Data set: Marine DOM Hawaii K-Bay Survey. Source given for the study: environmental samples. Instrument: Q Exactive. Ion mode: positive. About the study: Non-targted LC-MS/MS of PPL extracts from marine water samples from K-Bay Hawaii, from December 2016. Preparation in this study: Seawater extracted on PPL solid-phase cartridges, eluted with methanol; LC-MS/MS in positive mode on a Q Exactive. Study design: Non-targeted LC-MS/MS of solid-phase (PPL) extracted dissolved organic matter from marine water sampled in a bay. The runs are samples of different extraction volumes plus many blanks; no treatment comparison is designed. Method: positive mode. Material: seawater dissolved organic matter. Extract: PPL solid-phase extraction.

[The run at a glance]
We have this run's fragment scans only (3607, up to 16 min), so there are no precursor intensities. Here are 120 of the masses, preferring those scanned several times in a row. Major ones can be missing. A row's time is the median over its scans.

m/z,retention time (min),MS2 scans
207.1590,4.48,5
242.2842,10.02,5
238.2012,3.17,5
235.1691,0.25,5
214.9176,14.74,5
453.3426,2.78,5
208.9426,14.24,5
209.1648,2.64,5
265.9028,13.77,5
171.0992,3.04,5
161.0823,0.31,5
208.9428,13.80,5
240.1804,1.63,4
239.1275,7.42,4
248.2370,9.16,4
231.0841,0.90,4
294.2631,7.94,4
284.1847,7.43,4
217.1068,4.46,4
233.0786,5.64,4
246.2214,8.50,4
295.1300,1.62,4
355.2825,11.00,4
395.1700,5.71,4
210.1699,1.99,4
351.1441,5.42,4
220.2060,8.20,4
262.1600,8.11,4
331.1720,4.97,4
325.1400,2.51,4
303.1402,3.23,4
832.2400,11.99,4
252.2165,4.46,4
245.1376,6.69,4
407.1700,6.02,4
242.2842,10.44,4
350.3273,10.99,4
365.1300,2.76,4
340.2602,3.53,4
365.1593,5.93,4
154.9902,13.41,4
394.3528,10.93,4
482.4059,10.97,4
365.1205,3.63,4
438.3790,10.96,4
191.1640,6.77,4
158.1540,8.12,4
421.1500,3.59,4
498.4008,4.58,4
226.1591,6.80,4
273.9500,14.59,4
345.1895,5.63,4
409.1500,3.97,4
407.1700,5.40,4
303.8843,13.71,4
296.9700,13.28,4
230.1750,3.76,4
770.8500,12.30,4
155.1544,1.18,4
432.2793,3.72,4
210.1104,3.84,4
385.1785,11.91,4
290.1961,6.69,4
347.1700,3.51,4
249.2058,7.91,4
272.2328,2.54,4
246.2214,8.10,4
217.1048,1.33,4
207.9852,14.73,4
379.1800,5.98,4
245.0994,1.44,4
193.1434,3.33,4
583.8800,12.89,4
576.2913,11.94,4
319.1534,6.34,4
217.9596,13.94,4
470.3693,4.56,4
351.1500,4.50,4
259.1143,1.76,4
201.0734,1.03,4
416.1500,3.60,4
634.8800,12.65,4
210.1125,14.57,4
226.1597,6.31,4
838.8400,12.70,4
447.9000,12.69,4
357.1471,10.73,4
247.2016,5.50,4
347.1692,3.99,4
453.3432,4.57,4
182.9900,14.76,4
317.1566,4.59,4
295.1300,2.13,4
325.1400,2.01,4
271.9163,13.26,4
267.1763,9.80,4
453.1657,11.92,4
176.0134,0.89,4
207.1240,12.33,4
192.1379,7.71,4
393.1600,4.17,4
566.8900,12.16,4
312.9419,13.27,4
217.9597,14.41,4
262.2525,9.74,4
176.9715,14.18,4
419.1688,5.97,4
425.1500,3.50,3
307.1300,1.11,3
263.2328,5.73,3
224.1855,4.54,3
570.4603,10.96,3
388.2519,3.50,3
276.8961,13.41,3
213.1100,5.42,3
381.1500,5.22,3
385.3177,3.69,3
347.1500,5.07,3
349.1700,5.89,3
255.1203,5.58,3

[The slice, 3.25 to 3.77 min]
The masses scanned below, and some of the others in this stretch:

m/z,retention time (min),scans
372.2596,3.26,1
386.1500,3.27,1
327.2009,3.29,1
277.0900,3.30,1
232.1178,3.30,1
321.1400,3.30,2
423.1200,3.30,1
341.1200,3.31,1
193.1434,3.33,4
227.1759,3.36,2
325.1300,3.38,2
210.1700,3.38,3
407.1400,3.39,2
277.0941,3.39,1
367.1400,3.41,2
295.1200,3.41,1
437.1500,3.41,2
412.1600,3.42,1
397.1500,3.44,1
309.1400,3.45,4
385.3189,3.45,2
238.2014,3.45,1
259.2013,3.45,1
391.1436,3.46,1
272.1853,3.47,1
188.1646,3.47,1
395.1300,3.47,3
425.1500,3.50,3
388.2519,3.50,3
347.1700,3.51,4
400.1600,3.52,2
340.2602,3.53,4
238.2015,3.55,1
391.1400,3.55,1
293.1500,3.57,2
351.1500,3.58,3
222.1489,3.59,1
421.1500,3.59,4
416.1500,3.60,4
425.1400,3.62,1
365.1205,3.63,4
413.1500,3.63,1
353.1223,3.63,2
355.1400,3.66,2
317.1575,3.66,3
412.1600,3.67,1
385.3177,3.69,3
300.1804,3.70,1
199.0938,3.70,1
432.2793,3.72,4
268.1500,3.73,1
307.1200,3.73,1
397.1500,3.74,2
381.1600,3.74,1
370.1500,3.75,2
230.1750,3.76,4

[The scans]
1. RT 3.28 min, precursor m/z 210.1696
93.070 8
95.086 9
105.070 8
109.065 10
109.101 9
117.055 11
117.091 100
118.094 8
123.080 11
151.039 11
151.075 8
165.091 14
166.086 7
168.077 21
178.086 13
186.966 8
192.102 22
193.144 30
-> C9H24NO4+; most likely C9H20O4 as [M+NH4]+. No structure assigned. Confidence 0.99. Likely class: Organooxygen compounds.
Peak formulas, by exact mass: 93.070 C7H9+ | 95.086 C7H11+ | 105.070 C8H9+ | 109.065 C7H9O+ | 109.101 C8H13+ | 117.091 C6H13O2+ | 193.144 C9H21O4+ (NH3 lost)

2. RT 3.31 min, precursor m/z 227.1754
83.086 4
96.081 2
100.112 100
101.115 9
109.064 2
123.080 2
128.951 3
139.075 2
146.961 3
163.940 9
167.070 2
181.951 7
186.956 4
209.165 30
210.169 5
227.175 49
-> C12H23N2O2+; most likely C12H22N2O2 as [M+H]+. No structure assigned. Confidence 0.80.
Peak formulas, by exact mass: 83.086 C6H11+ | 100.112 C6H14N+ | 209.165 C12H21N2O+ (H2O lost) | 227.175 C12H23N2O2+ (precursor)
Possible structures for C12H22N2O2 [M+H]+ (probability): 1,8-diazacyclotetradecane-2,7-dione, O=C1CCCCC(=O)NCCCCCCN1 (0.51) | not listed (0.49)

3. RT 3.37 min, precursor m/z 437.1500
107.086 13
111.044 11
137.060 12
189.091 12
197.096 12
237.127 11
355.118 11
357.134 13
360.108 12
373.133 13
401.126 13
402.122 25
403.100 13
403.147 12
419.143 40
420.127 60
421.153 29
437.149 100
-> Losses from the precursor: CH2O2 + H2O to 373.133. Fragments with one fitting formula: 107.086 C8H11+. Candidate ion formulas, none certain: C22H26N2NaO4S+, score 0.26.

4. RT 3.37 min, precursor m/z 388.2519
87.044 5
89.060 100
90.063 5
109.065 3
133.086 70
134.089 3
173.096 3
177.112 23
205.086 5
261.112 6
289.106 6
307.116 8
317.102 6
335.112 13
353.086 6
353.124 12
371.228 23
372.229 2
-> Likely Octaethylene glycol, OCCOCCOCCOCCOCCOCCOCCOCCO (C16H34O9, [M+NH4]+). Confidence 0.85.
Peak formulas, by exact mass: 87.044 C4H7O2+ | 89.060 C4H9O2+ (*CCOCCO) | 133.086 C6H13O3+ (*CCOCCOCCO) | 177.112 C8H17O4+ (*CCOCCOCCOCCO) | 205.086 C12H13O3+ | 371.228 C16H35O9+ (NH3 lost)
Possible structures for C16H34O9 [M+NH4]+ (probability): Octaethylene glycol, OCCOCCOCCOCCOCCOCCOCCOCCO (0.85) | not listed (0.15)

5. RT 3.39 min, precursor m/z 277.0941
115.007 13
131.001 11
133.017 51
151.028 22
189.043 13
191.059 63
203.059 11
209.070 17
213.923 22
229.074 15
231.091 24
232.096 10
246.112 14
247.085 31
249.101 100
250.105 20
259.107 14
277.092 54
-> Likely calcium adduct ion: CaC10H21O6+. Confidence 0.95.

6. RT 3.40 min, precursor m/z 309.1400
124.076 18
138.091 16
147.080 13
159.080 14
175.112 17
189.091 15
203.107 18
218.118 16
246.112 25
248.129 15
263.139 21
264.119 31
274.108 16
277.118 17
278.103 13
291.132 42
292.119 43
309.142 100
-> Losses from the precursor: CH3NO to 264.119.

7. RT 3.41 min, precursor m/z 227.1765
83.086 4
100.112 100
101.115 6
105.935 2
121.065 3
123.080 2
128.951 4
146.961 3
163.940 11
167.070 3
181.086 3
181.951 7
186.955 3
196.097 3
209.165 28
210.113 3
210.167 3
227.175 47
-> C12H23N2O2+; most likely C12H22N2O2 as [M+H]+. No structure assigned. Confidence 0.82.
Peak formulas, by exact mass: 83.086 C6H11+ | 100.112 C6H14N+ | 209.165 C12H21N2O+ (H2O lost) | 227.175 C12H23N2O2+ (precursor)
Possible structures for C12H22N2O2 [M+H]+ (probability): 1,8-diazacyclotetradecane-2,7-dione, O=C1CCCCC(=O)NCCCCCCN1 (0.26) | not listed (0.74)

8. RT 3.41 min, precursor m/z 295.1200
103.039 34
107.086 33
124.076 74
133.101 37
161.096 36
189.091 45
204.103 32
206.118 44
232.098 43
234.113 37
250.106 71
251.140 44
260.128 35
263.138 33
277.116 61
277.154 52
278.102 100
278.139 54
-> Fragments with one fitting formula: 133.101 C10H13+, 107.086 C8H11+, 103.039 C4H7O3+.

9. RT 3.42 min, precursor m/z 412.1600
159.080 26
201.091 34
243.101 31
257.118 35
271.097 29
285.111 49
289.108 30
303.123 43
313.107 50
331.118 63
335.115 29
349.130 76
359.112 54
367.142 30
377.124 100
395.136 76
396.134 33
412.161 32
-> C19H26NO9+; most likely C19H22O9 as [M+NH4]+. No structure assigned. Confidence 0.89.
Peak formulas, by exact mass: 159.080 C11H11O+ | 201.091 C13H13O2+ | 243.101 C15H15O3+ | 257.118 C16H17O3+ | 271.097 C16H15O4+ | 285.111 C17H17O4+ | 289.108 C16H17O5+ | 303.123 C17H19O5+ | 313.107 C18H17O5+ | 331.118 C18H19O6+ | 335.115 C17H19O7+ (C2H7NO2 lost) | 349.130 C18H21O7+ (CH5NO2 lost) | 359.112 C19H19O7+ (2 H2O + NH3 lost) | 377.124 C19H21O8+ (H2O + NH3 lost) | 395.136 C19H23O9+ (NH3 lost) | 412.161 C19H26NO9+ (precursor)

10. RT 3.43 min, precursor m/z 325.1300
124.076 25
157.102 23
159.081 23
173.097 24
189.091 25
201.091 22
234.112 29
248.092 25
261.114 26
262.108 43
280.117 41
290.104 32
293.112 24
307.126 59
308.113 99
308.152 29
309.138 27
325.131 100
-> Likely calcium adduct ion: CaC13H26O5Na+. Confidence 0.71.

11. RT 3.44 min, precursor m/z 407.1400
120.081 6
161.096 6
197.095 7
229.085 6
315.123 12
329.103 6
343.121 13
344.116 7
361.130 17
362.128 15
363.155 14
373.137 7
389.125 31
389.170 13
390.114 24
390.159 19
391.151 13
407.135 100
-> Losses from the precursor: NH3 to 390.114. Fragments with one fitting formula: 120.081 C8H10N+. Commonly read as 120.081 (phenylalanine immonium), though other structures fit.

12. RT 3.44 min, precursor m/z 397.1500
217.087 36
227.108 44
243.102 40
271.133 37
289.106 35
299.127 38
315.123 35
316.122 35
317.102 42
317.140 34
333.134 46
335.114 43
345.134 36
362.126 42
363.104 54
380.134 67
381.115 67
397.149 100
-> Likely calcium adduct ion: CaC16H30O7Na+. Confidence 0.69.

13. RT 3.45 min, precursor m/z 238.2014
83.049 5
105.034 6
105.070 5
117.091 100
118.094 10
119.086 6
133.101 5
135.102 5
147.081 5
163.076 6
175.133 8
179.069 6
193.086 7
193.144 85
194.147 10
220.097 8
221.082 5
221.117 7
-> Tentative composition C11H28NO4+. Confidence 0.67. Likely class: Organooxygen compounds.
Peak formulas, by exact mass: 83.049 C5H7O+ | 105.070 C8H9+ | 117.091 C6H13O2+ | 119.086 C9H11+ | 135.102 C6H15O3+ | 175.133 C9H19O3+ | 193.144 C9H21O4+ (C2H7N lost)
Possible structures for C11H24O4 [M+NH4]+ (probability): 1-[1-(1-ethoxypropan-2-yloxy)propan-2-yloxy]propan-2-ol, CCOCC(C)OCC(C)OCC(C)O (0.12) | 3-[3-(3-ethoxypropoxy)propoxy]propan-1-ol, CCOCCCOCCCOCCCO (0.05) | not listed (0.83)

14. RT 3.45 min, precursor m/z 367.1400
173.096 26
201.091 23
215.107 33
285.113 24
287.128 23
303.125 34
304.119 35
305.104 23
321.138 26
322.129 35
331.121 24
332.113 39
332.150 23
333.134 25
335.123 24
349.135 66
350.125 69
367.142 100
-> Likely metal adduct ion. Confidence 0.52.

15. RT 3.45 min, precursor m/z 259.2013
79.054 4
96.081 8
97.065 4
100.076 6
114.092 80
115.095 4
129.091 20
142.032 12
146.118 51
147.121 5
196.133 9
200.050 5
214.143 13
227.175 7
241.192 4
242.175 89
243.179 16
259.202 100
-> C13H27N2O3+; most likely C13H26N2O3 as [M+H]+. No structure assigned. Confidence 0.97.
Peak formulas, by exact mass: 79.054 C6H7+ | 96.081 C6H10N+ | 97.065 C6H9O+ | 100.076 C5H10NO+ | 114.092 C6H12NO+ | 129.091 C7H13O2+ | 146.118 C7H16NO2+ | 196.133 C11H18NO2+ | 214.143 C11H20NO3+ (C2H7N lost) | 227.175 C12H23N2O2+ (CH4O lost) | 241.192 C13H25N2O2+ (H2O lost) | 242.175 C13H24NO3+ (NH3 lost) | 259.202 C13H27N2O3+ (precursor)
Possible structures for C13H26N2O3 [M+H]+ (probability): methyl 6-(6-aminohexanoylamino)hexanoate, COC(=O)CCCCCNC(=O)CCCCCN (in silico) (0.12) | not listed (0.88)

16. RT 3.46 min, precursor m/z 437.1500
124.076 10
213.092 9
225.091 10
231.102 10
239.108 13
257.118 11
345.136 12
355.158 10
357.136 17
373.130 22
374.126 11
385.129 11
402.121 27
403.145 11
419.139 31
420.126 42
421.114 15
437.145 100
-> Losses from the precursor: NH3 to 420.126, H2O to 419.139.

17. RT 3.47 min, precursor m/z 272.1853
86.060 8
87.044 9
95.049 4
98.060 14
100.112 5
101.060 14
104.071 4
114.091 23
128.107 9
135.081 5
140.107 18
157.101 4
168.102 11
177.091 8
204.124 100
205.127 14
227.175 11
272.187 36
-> Losses from the precursor: C5H8 to 204.124. Fragments with one fitting formula: 87.044 C4H7O2+, 86.060 C4H8NO+. Candidate ion formulas, none certain: C14H26NO4+, score 0.49.

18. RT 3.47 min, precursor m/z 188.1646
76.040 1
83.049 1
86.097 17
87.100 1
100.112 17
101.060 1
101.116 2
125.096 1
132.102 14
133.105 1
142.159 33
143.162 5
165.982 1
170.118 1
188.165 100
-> C10H22NO2+; most likely C10H21NO2 as [M+H]+. No structure assigned. Confidence 0.98.
Peak formulas, by exact mass: 86.097 C5H12N+ | 100.112 C6H14N+ (C4H8O2 lost) | 132.102 C6H14NO2+ (C4H8 lost) | 142.159 C9H20N+ (CH2O2 lost) | 188.165 C10H22NO2+ (precursor)
Possible structures for C10H21NO2 [M+H]+ (probability): 2-(dibutylamino)acetic acid, CCCCN(CCCC)CC(=O)O (0.36) | not listed (0.64)

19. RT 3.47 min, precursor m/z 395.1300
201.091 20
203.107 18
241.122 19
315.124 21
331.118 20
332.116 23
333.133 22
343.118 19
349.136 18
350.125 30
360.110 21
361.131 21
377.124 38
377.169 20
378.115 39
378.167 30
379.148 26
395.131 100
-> Likely metal adduct ion. Confidence 0.71.

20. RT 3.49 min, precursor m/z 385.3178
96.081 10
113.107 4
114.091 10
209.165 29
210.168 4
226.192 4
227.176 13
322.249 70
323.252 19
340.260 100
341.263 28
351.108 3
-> Losses from the precursor: C2H7N to 340.260. Fragments with one fitting formula: 96.081 C6H10N+. Candidate ion formulas, none certain: C20H41N4O3+, score 0.16.

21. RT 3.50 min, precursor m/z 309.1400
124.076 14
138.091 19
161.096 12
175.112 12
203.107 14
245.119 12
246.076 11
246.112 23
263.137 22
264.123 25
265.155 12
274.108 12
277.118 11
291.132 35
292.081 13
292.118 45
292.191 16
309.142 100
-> No confident match or formula.

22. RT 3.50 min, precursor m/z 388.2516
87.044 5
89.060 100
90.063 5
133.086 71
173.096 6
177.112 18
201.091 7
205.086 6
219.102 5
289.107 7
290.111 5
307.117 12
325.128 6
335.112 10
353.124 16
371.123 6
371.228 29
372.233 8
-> Likely Octaethylene glycol, OCCOCCOCCOCCOCCOCCOCCOCCO (C16H34O9, [M+NH4]+). This scan alone may not settle the call. Confidence 0.79.
Peak formulas, by exact mass: 87.044 C4H7O2+ | 89.060 C4H9O2+ (*CCOCCO) | 133.086 C6H13O3+ (*CCOCCOCCO) | 173.096 C12H13O+ | 177.112 C8H17O4+ (*CCOCCOCCOCCO) | 201.091 C13H13O2+ | 205.086 C12H13O3+ | 371.228 C16H35O9+ (NH3 lost)
Possible structures for C16H34O9 [M+NH4]+ (probability): Octaethylene glycol, OCCOCCOCCOCCOCCOCCOCCOCCO (0.79) | not listed (0.21)

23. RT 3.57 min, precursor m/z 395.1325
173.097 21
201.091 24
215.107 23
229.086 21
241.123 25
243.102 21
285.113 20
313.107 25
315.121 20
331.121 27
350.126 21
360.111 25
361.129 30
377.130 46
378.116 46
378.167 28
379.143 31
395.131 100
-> Likely metal adduct ion. Confidence 0.71.

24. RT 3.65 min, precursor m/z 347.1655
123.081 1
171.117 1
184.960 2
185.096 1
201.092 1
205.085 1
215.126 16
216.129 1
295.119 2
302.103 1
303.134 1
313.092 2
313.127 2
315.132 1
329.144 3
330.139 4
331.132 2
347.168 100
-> Losses from the precursor: NH3 to 330.139. Fragments with one fitting formula: 171.117 C13H15+.

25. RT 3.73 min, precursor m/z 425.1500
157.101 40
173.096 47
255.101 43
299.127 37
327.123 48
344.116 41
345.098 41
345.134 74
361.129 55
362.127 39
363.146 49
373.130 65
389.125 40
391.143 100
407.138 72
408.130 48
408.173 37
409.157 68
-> Candidate ion formulas, none certain: C26H21N2O4+, score 0.59. If C26H21N2O4+: peaks explained: 407.138 C26H19N2O3+, 255.101 C16H15O3+, 173.096 C12H13O+, 157.101 C12H13+.

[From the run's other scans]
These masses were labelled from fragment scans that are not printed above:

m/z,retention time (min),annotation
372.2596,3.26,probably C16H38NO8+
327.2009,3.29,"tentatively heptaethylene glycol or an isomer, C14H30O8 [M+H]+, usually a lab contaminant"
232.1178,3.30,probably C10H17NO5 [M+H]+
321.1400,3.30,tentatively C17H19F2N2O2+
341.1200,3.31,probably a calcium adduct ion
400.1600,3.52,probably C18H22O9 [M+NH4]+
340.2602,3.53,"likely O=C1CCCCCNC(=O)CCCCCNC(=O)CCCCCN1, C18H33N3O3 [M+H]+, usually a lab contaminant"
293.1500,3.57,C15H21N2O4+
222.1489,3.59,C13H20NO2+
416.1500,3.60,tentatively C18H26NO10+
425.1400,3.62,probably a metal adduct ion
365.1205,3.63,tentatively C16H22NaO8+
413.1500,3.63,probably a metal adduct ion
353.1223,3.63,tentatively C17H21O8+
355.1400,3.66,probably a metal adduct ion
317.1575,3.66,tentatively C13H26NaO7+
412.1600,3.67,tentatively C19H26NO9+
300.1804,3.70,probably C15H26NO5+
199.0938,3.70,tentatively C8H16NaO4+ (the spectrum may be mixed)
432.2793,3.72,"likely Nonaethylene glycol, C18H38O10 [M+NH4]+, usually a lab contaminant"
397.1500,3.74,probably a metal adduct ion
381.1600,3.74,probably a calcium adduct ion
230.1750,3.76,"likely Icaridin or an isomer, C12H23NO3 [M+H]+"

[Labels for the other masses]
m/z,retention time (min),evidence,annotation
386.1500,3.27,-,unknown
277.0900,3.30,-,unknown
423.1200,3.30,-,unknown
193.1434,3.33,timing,probably [M+H]+ of the molecule that gives 210.1700 (C9H20O4)
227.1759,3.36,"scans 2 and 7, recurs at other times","probably C12H22N2O2 [M+H]+ (perhaps background, or a peak's tail)"
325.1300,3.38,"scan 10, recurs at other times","probably a calcium adduct ion (perhaps background, or a peak's tail)"
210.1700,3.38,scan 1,probably C9H20O4 [M+NH4]+
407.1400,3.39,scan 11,unknown
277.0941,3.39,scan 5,probably a calcium adduct ion
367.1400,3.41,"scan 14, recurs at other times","probably a metal adduct ion (perhaps background, or a peak's tail)"
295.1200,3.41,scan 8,unknown
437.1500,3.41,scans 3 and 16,unknown
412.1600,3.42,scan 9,probably C19H22O9 [M+NH4]+
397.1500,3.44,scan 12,probably a calcium adduct ion
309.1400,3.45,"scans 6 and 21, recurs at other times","unknown (perhaps background, or a peak's tail)"
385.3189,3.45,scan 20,unknown
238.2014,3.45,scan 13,tentatively C11H28NO4+
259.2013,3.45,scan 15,probably C13H26N2O3 [M+H]+
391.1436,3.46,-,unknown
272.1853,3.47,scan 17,unknown
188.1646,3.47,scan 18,probably C10H21NO2 [M+H]+
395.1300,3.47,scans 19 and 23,probably a metal adduct ion
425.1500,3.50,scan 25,unknown
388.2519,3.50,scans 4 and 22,"likely Octaethylene glycol, C16H34O9 [M+NH4]+, usually a lab contaminant"
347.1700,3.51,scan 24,unknown
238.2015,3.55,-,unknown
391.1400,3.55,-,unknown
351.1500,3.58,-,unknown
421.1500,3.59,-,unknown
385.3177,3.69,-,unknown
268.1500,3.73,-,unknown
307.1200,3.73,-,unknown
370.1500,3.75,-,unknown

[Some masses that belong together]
- At 3.38 min, 2 masses probably come from one molecule, C9H20O4: 210.1700 [M+NH4]+ and 193.1434 [M+H]+.